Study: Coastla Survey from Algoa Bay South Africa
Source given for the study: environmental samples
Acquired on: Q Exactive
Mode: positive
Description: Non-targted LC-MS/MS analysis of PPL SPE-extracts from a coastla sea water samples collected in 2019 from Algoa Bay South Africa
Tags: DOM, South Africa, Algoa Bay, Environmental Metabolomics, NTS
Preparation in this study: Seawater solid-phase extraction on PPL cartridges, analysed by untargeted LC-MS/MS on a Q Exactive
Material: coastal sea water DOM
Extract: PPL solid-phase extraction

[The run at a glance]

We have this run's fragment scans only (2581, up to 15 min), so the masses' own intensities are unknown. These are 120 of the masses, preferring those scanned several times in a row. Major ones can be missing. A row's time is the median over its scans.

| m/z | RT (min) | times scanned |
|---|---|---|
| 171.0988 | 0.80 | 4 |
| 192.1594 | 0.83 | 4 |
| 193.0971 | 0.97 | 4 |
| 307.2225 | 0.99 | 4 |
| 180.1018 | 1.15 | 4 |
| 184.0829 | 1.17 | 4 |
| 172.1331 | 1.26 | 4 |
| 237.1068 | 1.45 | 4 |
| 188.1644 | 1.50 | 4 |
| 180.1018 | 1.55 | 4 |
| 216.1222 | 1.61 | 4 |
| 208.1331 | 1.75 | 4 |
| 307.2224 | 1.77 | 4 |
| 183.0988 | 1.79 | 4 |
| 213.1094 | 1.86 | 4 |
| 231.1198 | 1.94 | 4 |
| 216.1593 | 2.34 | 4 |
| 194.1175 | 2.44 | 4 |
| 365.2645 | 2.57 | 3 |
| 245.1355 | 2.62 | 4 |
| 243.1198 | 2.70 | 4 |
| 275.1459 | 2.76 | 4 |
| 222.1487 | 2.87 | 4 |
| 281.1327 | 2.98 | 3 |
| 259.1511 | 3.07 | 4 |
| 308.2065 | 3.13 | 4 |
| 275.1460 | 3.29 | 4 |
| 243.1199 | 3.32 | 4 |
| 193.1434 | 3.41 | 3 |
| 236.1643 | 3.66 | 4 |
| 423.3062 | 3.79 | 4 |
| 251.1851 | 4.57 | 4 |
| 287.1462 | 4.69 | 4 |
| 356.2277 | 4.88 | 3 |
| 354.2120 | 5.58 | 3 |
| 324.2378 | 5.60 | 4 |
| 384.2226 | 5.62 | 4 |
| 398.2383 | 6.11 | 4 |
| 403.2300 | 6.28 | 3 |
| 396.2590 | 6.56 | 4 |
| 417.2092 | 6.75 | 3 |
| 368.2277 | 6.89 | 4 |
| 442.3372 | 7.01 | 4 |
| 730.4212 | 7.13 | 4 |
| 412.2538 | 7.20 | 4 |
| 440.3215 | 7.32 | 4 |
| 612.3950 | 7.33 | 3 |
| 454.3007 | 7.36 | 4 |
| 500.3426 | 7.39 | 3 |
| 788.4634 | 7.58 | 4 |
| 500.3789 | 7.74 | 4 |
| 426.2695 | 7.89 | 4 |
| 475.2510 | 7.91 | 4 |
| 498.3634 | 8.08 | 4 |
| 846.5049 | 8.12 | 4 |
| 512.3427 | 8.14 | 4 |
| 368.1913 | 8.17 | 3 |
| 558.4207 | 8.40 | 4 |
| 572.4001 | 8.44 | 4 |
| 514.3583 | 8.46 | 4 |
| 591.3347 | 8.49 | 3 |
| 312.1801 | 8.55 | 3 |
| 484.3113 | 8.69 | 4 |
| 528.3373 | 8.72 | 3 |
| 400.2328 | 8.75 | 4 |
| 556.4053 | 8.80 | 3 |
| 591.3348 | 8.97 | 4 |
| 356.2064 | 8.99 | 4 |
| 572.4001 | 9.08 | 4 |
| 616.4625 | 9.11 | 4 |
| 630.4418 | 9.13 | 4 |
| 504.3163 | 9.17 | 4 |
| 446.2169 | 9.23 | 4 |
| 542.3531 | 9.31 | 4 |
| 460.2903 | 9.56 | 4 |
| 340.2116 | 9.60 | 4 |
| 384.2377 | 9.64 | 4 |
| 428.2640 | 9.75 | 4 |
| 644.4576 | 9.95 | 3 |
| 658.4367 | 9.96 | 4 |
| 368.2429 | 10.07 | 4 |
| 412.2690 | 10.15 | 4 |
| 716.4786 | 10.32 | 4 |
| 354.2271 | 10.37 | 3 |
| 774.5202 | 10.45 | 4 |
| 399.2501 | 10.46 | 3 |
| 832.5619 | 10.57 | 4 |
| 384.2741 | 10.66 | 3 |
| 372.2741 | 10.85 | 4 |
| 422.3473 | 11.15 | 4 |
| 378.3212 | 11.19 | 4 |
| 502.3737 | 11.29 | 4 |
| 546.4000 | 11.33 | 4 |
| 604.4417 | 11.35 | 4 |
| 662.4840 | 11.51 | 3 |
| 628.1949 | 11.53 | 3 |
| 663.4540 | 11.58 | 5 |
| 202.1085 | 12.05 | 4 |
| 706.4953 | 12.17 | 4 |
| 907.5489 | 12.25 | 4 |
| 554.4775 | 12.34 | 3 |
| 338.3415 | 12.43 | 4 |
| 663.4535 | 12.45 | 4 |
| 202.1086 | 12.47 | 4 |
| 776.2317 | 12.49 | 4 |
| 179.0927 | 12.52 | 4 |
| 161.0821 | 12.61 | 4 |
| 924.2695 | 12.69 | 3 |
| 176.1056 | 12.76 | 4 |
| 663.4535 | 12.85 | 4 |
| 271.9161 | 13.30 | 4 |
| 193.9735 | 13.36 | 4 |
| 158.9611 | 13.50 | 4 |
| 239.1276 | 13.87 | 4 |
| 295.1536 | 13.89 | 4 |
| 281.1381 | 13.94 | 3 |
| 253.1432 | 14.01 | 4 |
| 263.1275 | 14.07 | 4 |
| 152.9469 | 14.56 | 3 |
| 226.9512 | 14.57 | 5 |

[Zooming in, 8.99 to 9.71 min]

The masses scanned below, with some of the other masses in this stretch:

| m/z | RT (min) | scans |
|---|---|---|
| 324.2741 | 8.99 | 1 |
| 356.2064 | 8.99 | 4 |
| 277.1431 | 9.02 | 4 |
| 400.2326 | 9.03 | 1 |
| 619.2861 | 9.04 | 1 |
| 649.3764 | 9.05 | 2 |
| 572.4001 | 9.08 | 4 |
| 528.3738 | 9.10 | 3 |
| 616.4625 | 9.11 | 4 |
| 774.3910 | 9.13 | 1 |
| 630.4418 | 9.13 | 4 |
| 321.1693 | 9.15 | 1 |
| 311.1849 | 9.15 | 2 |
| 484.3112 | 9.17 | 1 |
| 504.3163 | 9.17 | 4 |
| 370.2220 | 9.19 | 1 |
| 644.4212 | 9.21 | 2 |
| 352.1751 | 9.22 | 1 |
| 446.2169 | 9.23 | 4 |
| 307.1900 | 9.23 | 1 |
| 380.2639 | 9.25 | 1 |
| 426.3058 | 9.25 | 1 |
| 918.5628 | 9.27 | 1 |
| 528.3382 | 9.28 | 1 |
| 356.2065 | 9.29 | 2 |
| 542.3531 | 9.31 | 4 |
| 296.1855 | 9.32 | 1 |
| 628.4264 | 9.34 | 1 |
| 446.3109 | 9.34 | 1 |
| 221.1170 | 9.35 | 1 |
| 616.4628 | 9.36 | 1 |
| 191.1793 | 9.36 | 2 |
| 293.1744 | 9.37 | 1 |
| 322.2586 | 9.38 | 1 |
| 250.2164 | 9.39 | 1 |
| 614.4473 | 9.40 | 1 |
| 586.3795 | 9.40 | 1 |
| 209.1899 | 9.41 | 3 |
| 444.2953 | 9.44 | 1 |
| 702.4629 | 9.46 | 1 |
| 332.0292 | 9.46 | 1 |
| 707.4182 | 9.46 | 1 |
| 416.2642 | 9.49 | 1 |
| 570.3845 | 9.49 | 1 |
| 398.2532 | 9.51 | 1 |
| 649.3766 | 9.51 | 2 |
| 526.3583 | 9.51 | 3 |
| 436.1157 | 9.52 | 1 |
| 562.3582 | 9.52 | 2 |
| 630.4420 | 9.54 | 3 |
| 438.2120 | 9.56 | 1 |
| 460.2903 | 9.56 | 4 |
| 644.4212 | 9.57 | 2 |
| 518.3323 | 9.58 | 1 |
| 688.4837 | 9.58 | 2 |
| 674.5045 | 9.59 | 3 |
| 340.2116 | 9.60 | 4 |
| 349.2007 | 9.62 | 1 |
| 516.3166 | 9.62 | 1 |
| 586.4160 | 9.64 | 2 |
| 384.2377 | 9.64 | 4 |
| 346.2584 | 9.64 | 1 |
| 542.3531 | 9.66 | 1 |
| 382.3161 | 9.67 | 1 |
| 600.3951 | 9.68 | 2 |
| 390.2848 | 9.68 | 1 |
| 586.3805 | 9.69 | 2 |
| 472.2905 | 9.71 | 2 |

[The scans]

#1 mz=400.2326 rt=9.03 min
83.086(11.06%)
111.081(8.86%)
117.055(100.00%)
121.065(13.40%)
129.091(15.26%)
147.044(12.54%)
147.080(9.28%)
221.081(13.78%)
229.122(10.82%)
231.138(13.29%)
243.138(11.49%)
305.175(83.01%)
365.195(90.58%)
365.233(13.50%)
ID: Likely formula C20H30O7 ([M+NH4]+, ion C20H34NO7+).
Annotated peaks:
83.086 C6H11+
111.081 C7H11O+
117.055 C5H9O3+
121.065 C8H9O+
129.091 C7H13O2+
147.044 C9H7O2+
147.080 C10H11O+
305.175 C18H25O4+
365.195 C20H29O6+ (loss of H2O + NH3)

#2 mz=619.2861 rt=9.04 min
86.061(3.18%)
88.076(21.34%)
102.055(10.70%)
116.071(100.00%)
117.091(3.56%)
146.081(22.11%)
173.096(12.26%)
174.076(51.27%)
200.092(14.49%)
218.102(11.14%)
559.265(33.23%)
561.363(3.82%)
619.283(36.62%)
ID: Ranked ion formulas (unconfirmed): C31H43N2O11+, score 0.64. If right, neutral C31H42N2O11, [M+H]+. If C31H43N2O11+: assigned ions: 559.265 C29H39N2O9+, 218.102 C9H16NO5+, 200.092 C9H14NO4+, 174.076 C7H12NO4+, 173.096 C12H13O+, 146.081 C6H12NO3+, 116.071 C5H10NO2+, 102.055 C4H8NO2+, 88.076 C4H10NO+. Precursor loses C2H4O2 to 559.265.

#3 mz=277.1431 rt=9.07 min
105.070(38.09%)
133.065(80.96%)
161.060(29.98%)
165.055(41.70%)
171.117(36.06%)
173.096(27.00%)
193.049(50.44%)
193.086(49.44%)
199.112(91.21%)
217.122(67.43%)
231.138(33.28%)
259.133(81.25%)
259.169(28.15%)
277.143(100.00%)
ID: The ion is C16H21O4+.
Annotated peaks:
105.070 C8H9+
133.065 C9H9O+
161.060 C10H9O2+
165.055 C9H9O3+
171.117 C13H15+
173.096 C12H13O+
193.049 C10H9O4+ (loss of C6H12)
193.086 C11H13O3+ (loss of C5H8O)
199.112 C14H15O+ (loss of C2H6O3)
217.122 C14H17O2+ (loss of C2H4O2)
231.138 C15H19O2+ (loss of CH2O2)
259.133 C16H19O3+ (loss of H2O)
277.143 precursor

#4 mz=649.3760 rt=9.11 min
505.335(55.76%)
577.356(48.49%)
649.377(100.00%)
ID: Ion formula probably C30H58NaO13+.
Annotated peaks:
505.335 C24H50NaO9+
577.356 C27H54NaO11+ (loss of C3H4O2)
649.377 precursor

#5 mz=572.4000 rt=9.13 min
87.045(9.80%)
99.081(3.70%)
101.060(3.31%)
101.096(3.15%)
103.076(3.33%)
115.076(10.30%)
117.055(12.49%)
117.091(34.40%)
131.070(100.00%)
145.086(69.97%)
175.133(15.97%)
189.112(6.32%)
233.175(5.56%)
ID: Likely formula C27H54O11 ([M+NH4]+, ion C27H58NO11+).
Annotated peaks:
87.045 C4H7O2+
115.076 C6H11O2+
117.055 C5H9O3+
117.091 C6H13O2+
131.070 C6H11O3+
145.086 C7H13O3+
175.133 C9H19O3+
189.112 C9H17O4+
233.175 C12H25O4+

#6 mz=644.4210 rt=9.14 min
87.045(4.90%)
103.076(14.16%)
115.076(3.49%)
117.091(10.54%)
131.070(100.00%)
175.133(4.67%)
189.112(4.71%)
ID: Likely formula C30H58O13 ([M+NH4]+, ion C30H62NO13+). Likely class: Carboxylic acids and derivatives.
Annotated peaks:
87.045 C4H7O2+
103.076 C5H11O2+
117.091 C6H13O2+
131.070 C6H11O3+
175.133 C9H19O3+
189.112 C9H17O4+

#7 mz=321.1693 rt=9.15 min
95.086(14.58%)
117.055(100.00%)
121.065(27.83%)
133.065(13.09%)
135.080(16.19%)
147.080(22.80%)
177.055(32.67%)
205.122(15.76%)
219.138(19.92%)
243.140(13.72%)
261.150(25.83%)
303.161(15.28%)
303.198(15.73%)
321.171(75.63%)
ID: The ion is C18H25O5+.
Annotated peaks:
95.086 C7H11+
117.055 C5H9O3+
121.065 C8H9O+
133.065 C9H9O+
135.080 C9H11O+
147.080 C10H11O+
177.055 C10H9O3+
205.122 C13H17O2+
219.138 C14H19O2+
321.171 precursor

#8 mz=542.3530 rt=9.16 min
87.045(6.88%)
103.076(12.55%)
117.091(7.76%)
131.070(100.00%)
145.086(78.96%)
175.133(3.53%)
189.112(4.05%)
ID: Likely formula C25H48O11 ([M+NH4]+, ion C25H52NO11+).
Annotated peaks:
87.045 C4H7O2+
103.076 C5H11O2+
117.091 C6H13O2+
131.070 C6H11O3+
145.086 C7H13O3+
189.112 C9H17O4+

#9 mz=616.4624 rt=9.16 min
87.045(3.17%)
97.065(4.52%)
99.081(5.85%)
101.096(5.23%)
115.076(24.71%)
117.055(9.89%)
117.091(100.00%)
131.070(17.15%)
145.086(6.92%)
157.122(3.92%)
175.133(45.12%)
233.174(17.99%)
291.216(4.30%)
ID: [M+NH4]+ of C30H62O11: PPG (10), CC(O)COC(C)COC(C)COC(C)COC(C)COC(C)COC(C)COC(C)COC(C)COC(C)CO, or an isomer much like it.
Annotated peaks:
97.065 C6H9O+
99.081 C6H11O+
101.096 C6H13O+
115.076 C6H11O2+
117.055 C5H9O3+
117.091 C6H13O2+
131.070 C6H11O3+
145.086 C7H13O3+
175.133 C9H19O3+
233.174 C12H25O4+
291.216 C15H31O5+
Structure candidates for C30H62O11 [M+NH4]+, most likely first:
PPG (10), CC(O)COC(C)COC(C)COC(C)COC(C)COC(C)COC(C)COC(C)COC(C)COC(C)CO, p=48%
CC(O)COC(C)COC(C)COC(C)COC(C)COCC(C)OCC(C)OCC(C)OCC(C)OCC(C)O, p=10%
something else, p=42%

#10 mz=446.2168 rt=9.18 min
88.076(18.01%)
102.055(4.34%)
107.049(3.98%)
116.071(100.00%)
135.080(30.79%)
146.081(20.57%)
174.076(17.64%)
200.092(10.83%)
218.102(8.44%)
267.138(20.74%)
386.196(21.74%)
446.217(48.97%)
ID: Ion formula probably C24H32NO7+.
Annotated peaks:
88.076 C4H10NO+
102.055 C4H8NO2+
116.071 C5H10NO2+
135.080 C9H11O+
146.081 C6H12NO3+
174.076 C7H12NO4+
200.092 C9H14NO4+
218.102 C9H16NO5+
267.138 C18H19O2+
386.196 C22H28NO5+ (loss of C2H4O2)
446.217 precursor

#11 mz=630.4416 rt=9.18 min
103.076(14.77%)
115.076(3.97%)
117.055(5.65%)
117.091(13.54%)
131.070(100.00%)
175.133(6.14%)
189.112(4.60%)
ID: Likely formula C30H60O12 ([M+NH4]+, ion C30H64NO12+).
Annotated peaks:
103.076 C5H11O2+
117.055 C5H9O3+
117.091 C6H13O2+
131.070 C6H11O3+
175.133 C9H19O3+
189.112 C9H17O4+
Structure candidates for C30H60O12 [M+NH4]+, most likely first:
CC(O)COC(C)COC(C)COC(C)COC(C)COC(C)COC(C)COC(C)COC(C)COC(C)C(=O)O (in silico), p=9%
CC(O)COC(C)COC(C)COC(C)COC(C)COC(C)COC(C)COC(C)COC(C)COCCC(=O)O, p=6%
something else, p=85%

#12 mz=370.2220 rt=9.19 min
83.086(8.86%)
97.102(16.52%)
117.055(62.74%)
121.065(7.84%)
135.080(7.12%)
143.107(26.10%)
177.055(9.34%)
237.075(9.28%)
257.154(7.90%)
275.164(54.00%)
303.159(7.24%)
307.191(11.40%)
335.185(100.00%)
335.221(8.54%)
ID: Likely formula C19H28O6 ([M+NH4]+, ion C19H32NO6+).
Annotated peaks:
83.086 C6H11+
97.102 C7H13+
117.055 C5H9O3+
121.065 C8H9O+
135.080 C9H11O+
143.107 C8H15O2+
177.055 C10H9O3+
257.154 C17H21O2+
275.164 C17H23O3+
303.159 C18H23O4+
307.191 C18H27O4+ (loss of CH5NO2)
335.185 C19H27O5+ (loss of H2O + NH3)

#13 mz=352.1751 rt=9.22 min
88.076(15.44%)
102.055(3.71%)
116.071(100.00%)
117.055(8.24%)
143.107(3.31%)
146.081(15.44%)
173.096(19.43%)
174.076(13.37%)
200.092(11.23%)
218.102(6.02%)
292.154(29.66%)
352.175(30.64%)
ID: Likely formula C18H25NO6 ([M+H]+, ion C18H26NO6+). Likely class: Carboxylic acids and derivatives.
Annotated peaks:
88.076 C4H10NO+
116.071 C5H10NO2+
117.055 C5H9O3+
146.081 C6H12NO3+
173.096 C12H13O+
174.076 C7H12NO4+
200.092 C9H14NO4+
218.102 C9H16NO5+
292.154 C16H22NO4+ (loss of C2H4O2)
352.175 precursor

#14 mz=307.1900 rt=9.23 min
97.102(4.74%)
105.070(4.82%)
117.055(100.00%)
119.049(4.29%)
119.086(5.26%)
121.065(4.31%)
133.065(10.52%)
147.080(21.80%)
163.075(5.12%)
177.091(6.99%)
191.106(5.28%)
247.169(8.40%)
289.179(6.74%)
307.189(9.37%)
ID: The ion is C18H27O4+.
Annotated peaks:
97.102 C7H13+
105.070 C8H9+
117.055 C5H9O3+
119.049 C8H7O+
119.086 C9H11+
121.065 C8H9O+
133.065 C9H9O+
147.080 C10H11O+
163.075 C10H11O2+
177.091 C11H13O2+
191.106 C12H15O2+
247.169 C16H23O2+ (loss of C2H4O2)
307.189 precursor

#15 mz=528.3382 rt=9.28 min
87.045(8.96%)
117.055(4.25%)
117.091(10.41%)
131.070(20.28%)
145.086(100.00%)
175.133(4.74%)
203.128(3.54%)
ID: Likely formula C24H46O11 ([M+NH4]+, ion C24H50NO11+).
Annotated peaks:
87.045 C4H7O2+
117.055 C5H9O3+
117.091 C6H13O2+
131.070 C6H11O3+
145.086 C7H13O3+
175.133 C9H19O3+
Structure candidates for C24H46O11 [M+NH4]+, most likely first:
C=CCOCCOCCOCCOCCOCCOCCOCCOCCOCCC(=O)OCC, p=13%
CCOC(=O)CCOCCOCCOCCOCCOCCOCCOCCOC1CCCCO1, p=12%
something else, p=75%

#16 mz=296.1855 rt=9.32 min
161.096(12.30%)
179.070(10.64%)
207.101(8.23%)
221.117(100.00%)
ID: Likely formula C16H22O4 ([M+NH4]+, ion C16H26NO4+). Likely class: Benzene and substituted derivatives.
Annotated peaks:
161.096 C11H13O+
179.070 C10H11O3+
207.101 C12H15O3+ (loss of C4H11NO)
221.117 C13H17O3+ (loss of C3H9NO)

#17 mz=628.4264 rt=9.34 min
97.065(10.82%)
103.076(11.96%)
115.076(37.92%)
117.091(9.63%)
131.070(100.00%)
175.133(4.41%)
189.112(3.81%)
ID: Likely formula C30H58O12 ([M+NH4]+, ion C30H62NO12+).
Annotated peaks:
97.065 C6H9O+
103.076 C5H11O2+
115.076 C6H11O2+
117.091 C6H13O2+
131.070 C6H11O3+
175.133 C9H19O3+

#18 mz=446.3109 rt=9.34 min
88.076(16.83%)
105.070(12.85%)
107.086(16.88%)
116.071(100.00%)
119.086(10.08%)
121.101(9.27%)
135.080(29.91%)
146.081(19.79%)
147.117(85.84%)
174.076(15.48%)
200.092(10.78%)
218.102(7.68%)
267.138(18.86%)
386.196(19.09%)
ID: Ion formula probably C23H44NO7+. A better scan would help confirm this.
Annotated peaks:
105.070 C8H9+
107.086 C8H11+
119.086 C9H11+
121.101 C9H13+
135.080 C9H11O+
147.117 C11H15+
174.076 C7H12NO4+
200.092 C9H14NO4+
218.102 C9H16NO5+

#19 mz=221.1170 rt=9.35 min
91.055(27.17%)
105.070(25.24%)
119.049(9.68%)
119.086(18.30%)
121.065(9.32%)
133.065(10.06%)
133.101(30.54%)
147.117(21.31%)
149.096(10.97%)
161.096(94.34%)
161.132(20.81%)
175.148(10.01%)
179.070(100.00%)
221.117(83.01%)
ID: The ion is C13H17O3+.
Annotated peaks:
91.055 C7H7+
105.070 C8H9+
119.049 C8H7O+
119.086 C9H11+
121.065 C8H9O+
133.065 C9H9O+ (loss of C4H8O2)
133.101 C10H13+ (loss of C3H4O3)
147.117 C11H15+ (loss of C2H2O3)
149.096 C10H13O+ (loss of C3H4O2)
161.096 C11H13O+ (loss of C2H4O2)
179.070 C10H11O3+ (loss of C3H6)
221.117 precursor

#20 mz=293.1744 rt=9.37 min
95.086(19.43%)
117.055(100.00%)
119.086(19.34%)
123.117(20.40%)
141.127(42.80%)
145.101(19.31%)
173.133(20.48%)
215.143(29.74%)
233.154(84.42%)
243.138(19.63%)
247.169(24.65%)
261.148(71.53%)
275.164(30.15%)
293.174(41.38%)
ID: The ion is C17H25O4+.
Annotated peaks:
95.086 C7H11+
117.055 C5H9O3+
119.086 C9H11+
123.117 C9H15+
141.127 C9H17O+
145.101 C11H13+
173.133 C13H17+
215.143 C15H19O+ (loss of C2H6O3)
233.154 C15H21O2+ (loss of C2H4O2)
243.138 C16H19O2+
247.169 C16H23O2+ (loss of CH2O2)
261.148 C16H21O3+ (loss of CH4O)
275.164 C17H23O3+ (loss of H2O)
293.174 precursor

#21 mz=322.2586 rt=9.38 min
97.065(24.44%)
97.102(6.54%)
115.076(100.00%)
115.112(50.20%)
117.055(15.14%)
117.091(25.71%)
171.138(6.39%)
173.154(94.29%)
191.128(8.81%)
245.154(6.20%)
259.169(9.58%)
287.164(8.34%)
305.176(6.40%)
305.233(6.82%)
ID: Likely formula C16H32O5 ([M+NH4]+, ion C16H36NO5+).
Annotated peaks:
97.065 C6H9O+
97.102 C7H13+
115.076 C6H11O2+
115.112 C7H15O+
117.055 C5H9O3+
117.091 C6H13O2+
171.138 C10H19O2+
173.154 C10H21O2+
191.128 C9H19O4+
305.233 C16H33O5+ (loss of NH3)

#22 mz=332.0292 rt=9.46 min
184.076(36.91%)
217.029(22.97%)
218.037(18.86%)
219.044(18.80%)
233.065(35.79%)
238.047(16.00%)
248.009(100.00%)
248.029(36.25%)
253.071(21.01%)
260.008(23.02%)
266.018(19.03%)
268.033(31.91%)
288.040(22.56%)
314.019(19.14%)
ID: Ranked ion formulas (unconfirmed): C14H10ClF3NO3+, score 0.16; C13H10F3NO4P+, score 0.08. Precursor loses H2O to 314.019, CO2 to 288.040.

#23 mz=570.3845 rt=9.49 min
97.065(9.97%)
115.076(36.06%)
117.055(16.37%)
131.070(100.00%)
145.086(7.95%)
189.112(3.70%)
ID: Ranked ion formulas (unconfirmed): C27H56NO11+, score 0.83. If right, neutral C27H52O11, [M+NH4]+. If C27H56NO11+: assigned product ions: 145.086 C7H13O3+, 131.070 C6H11O3+, 117.055 C5H9O3+, 115.076 C6H11O2+, 97.065 C6H9O+.

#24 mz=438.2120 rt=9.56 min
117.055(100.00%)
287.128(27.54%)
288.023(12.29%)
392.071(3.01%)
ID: Ion formula probably C22H32NO8+. Another ion of the same compound would help confirm this.
Annotated peaks:
117.055 C5H9O3+
287.128 C17H19O4+

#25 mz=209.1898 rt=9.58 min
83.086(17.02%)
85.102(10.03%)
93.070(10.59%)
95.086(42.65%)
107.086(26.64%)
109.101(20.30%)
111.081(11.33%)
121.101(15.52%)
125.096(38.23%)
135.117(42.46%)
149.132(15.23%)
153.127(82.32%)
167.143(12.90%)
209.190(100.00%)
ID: The ion is C14H25O+.
Annotated peaks:
83.086 C6H11+
85.102 C6H13+
93.070 C7H9+
95.086 C7H11+
107.086 C8H11+
109.101 C8H13+
111.081 C7H11O+ (loss of C7H14)
121.101 C9H13+ (loss of C5H12O)
125.096 C8H13O+ (loss of C6H12)
135.117 C10H15+ (loss of C4H10O)
149.132 C11H17+ (loss of C3H8O)
153.127 C10H17O+ (loss of C4H8)
167.143 C11H19O+ (loss of C3H6)
209.190 precursor

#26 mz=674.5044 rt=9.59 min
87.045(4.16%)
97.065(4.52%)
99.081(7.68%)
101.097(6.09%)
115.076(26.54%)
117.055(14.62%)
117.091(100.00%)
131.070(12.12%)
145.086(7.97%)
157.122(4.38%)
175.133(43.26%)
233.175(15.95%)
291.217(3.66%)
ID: [M+NH4]+ of C33H68O12, probably PPG (11), CC(O)COC(C)COC(C)COC(C)COC(C)COC(C)COC(C)COC(C)COC(C)COC(C)COC(C)CO. Likely class: Organooxygen compounds.
Annotated peaks:
87.045 C4H7O2+
97.065 C6H9O+
99.081 C6H11O+
101.097 C6H13O+
115.076 C6H11O2+
117.055 C5H9O3+
117.091 C6H13O2+
131.070 C6H11O3+
145.086 C7H13O3+
157.122 C9H17O2+
175.133 C9H19O3+
233.175 C12H25O4+
Structure candidates for C33H68O12 [M+NH4]+, most likely first:
PPG (11), CC(O)COC(C)COC(C)COC(C)COC(C)COC(C)COC(C)COC(C)COC(C)COC(C)COC(C)CO, p=70%
something else, p=30%

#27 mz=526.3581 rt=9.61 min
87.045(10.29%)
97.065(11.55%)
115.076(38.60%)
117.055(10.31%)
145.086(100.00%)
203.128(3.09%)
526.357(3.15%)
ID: Likely formula C25H48O10 ([M+NH4]+, ion C25H52NO10+).
Annotated peaks:
87.045 C4H7O2+
97.065 C6H9O+
115.076 C6H11O2+
117.055 C5H9O3+
145.086 C7H13O3+
526.357 precursor

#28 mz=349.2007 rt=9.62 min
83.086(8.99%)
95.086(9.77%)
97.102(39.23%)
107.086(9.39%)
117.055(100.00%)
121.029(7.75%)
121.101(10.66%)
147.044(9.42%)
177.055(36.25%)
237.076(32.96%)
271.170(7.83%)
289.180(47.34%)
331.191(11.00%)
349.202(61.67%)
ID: The ion is C20H29O5+.
Annotated peaks:
83.086 C6H11+
95.086 C7H11+
97.102 C7H13+
107.086 C8H11+
117.055 C5H9O3+
121.029 C7H5O2+
121.101 C9H13+
147.044 C9H7O2+
177.055 C10H9O3+
237.076 C12H13O5+
271.170 C18H23O2+ (loss of C2H6O3)
289.180 C18H25O3+ (loss of C2H4O2)
331.191 C20H27O4+ (loss of H2O)
349.202 precursor

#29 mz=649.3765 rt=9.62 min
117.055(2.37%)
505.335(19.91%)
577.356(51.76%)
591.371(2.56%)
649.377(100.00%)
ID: Ion formula probably C30H58NaO13+.
Annotated peaks:
117.055 C5H9O3+
505.335 C24H50NaO9+
577.356 C27H54NaO11+ (loss of C3H4O2)
591.371 C28H56NaO11+ (loss of C2H2O2)
649.377 precursor

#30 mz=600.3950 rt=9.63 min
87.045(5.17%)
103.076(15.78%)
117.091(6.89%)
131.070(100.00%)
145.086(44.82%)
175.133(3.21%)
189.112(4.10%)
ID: Likely formula C28H54O12 ([M+NH4]+, ion C28H58NO12+).
Annotated peaks:
87.045 C4H7O2+
103.076 C5H11O2+
117.091 C6H13O2+
131.070 C6H11O3+
145.086 C7H13O3+
189.112 C9H17O4+

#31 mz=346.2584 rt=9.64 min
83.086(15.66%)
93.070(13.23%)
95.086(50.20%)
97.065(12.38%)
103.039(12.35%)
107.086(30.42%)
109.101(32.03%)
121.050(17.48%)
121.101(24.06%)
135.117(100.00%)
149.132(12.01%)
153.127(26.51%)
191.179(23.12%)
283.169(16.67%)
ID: Likely formula C18H32O5 ([M+NH4]+, ion C18H36NO5+).
Annotated peaks:
83.086 C6H11+
93.070 C7H9+
95.086 C7H11+
97.065 C6H9O+
103.039 C4H7O3+
107.086 C8H11+
109.101 C8H13+
121.050 C4H9O4+
121.101 C9H13+
135.117 C10H15+
149.132 C11H17+
153.127 C10H17O+

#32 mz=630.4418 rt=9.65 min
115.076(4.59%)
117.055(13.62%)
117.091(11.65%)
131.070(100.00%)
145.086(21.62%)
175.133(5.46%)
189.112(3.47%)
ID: Likely formula C30H60O12 ([M+NH4]+, ion C30H64NO12+).
Annotated peaks:
115.076 C6H11O2+
117.055 C5H9O3+
117.091 C6H13O2+
131.070 C6H11O3+
145.086 C7H13O3+
175.133 C9H19O3+

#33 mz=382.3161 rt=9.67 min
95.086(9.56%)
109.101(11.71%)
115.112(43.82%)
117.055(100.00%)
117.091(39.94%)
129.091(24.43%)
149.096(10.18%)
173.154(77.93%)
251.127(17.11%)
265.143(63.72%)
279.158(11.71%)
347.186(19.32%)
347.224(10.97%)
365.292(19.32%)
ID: Likely formula C19H40O6 ([M+NH4]+, ion C19H44NO6+). Likely class: Organooxygen compounds.
Annotated peaks:
95.086 C7H11+
109.101 C8H13+
115.112 C7H15O+
117.055 C5H9O3+
117.091 C6H13O2+
129.091 C7H13O2+
149.096 C10H13O+
173.154 C10H21O2+

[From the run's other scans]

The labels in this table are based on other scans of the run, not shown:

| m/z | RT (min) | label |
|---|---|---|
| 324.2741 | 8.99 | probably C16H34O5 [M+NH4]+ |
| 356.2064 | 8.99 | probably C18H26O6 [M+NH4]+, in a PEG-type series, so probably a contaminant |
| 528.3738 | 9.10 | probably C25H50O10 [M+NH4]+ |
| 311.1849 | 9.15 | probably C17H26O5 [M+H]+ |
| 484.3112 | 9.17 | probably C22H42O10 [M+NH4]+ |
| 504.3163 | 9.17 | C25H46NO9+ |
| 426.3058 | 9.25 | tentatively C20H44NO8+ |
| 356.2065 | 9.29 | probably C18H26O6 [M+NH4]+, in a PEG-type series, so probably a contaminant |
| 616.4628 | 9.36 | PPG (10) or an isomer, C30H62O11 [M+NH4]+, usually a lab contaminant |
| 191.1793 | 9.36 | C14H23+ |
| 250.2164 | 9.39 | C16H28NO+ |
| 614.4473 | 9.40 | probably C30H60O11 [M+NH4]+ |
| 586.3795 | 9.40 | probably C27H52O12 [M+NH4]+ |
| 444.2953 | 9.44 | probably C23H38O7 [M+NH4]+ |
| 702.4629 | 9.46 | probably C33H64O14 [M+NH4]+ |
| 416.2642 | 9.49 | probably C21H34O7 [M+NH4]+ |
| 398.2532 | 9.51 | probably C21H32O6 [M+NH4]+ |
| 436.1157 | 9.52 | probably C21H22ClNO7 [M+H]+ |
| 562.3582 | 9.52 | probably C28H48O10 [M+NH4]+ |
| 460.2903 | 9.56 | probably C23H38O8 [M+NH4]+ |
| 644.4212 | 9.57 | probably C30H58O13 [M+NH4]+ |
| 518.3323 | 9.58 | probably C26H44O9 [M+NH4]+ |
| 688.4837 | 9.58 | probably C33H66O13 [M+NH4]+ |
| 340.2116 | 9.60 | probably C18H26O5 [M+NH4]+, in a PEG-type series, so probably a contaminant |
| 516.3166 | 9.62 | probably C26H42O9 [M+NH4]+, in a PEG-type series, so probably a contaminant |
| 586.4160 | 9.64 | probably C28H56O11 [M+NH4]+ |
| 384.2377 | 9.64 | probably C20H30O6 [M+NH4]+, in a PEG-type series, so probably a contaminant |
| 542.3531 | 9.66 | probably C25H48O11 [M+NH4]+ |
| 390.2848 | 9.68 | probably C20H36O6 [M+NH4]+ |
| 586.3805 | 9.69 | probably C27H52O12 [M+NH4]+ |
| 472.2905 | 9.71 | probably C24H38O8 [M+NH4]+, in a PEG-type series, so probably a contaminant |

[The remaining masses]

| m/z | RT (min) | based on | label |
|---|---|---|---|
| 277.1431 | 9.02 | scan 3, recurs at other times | C16H21O4+ (perhaps background, or a peak's tail) |
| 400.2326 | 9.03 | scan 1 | probably C20H30O7 [M+NH4]+, in a PEG-type series, so probably a contaminant |
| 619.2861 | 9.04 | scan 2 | unassigned |
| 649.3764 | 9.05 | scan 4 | tentatively C30H58NaO13+ |
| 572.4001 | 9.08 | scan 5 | probably C27H54O11 [M+NH4]+ |
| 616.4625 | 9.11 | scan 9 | PPG (10) or an isomer, C30H62O11 [M+NH4]+, usually a lab contaminant |
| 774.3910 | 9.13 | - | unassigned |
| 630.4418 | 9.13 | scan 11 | probably C30H60O12 [M+NH4]+ |
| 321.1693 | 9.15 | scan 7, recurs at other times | C18H25O5+ (perhaps background, or a peak's tail) |
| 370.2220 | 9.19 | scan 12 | probably C19H28O6 [M+NH4]+ |
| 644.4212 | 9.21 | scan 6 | probably C30H58O13 [M+NH4]+ |
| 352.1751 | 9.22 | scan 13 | probably C18H25NO6 [M+H]+ |
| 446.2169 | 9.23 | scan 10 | tentatively C24H32NO7+ |
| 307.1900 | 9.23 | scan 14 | C18H27O4+ |
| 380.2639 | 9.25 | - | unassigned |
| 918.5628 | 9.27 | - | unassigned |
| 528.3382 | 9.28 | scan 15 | probably C24H46O11 [M+NH4]+ |
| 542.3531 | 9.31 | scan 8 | probably C25H48O11 [M+NH4]+ |
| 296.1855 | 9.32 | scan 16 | probably C16H22O4 [M+NH4]+, in a PEG-type series, so probably a contaminant |
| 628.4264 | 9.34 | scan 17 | probably C30H58O12 [M+NH4]+ |
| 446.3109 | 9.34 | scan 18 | tentatively C23H44NO7+ |
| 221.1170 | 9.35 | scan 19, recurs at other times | C13H17O3+ (perhaps background, or a peak's tail) |
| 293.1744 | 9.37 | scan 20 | C17H25O4+ |
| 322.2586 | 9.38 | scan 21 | probably C16H32O5 [M+NH4]+ |
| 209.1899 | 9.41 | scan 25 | C14H25O+ |
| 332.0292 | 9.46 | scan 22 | unassigned |
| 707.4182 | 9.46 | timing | probably [M+Na]+ of the molecule that gives 702.4629 (C33H64O14) |
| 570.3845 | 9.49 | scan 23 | unassigned |
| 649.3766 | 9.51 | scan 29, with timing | probably [M+Na]+ of the molecule that gives 644.4212 (C30H58O13) |
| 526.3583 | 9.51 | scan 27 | probably C25H48O10 [M+NH4]+ |
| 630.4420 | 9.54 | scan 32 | probably C30H60O12 [M+NH4]+ |
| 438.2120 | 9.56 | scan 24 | tentatively C22H32NO8+ |
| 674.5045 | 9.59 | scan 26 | likely PPG (11), C33H68O12 [M+NH4]+, usually a lab contaminant |
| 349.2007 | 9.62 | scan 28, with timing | probably [M+H-H2O]+ of the molecule that gives 384.2377 (C20H30O6), in a PEG-type series, so probably a contaminant |
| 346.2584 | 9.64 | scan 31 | probably C18H32O5 [M+NH4]+ |
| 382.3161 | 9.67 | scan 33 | probably C19H40O6 [M+NH4]+ |
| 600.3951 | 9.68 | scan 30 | probably C28H54O12 [M+NH4]+ |

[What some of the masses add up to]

- At 9.46 min, 2 masses probably come from one molecule, C33H64O14: 702.4629 [M+NH4]+ and 707.4182 [M+Na]+.
- At 9.57 min, 2 masses probably come from one molecule, C30H58O13: 644.4212 [M+NH4]+ and 649.3766 [M+Na]+.
- At 9.64 min, 2 masses probably come from one molecule, C20H30O6, in a PEG-type series, so probably a contaminant: 384.2377 [M+NH4]+ and 349.2007 [M+H-H2O]+.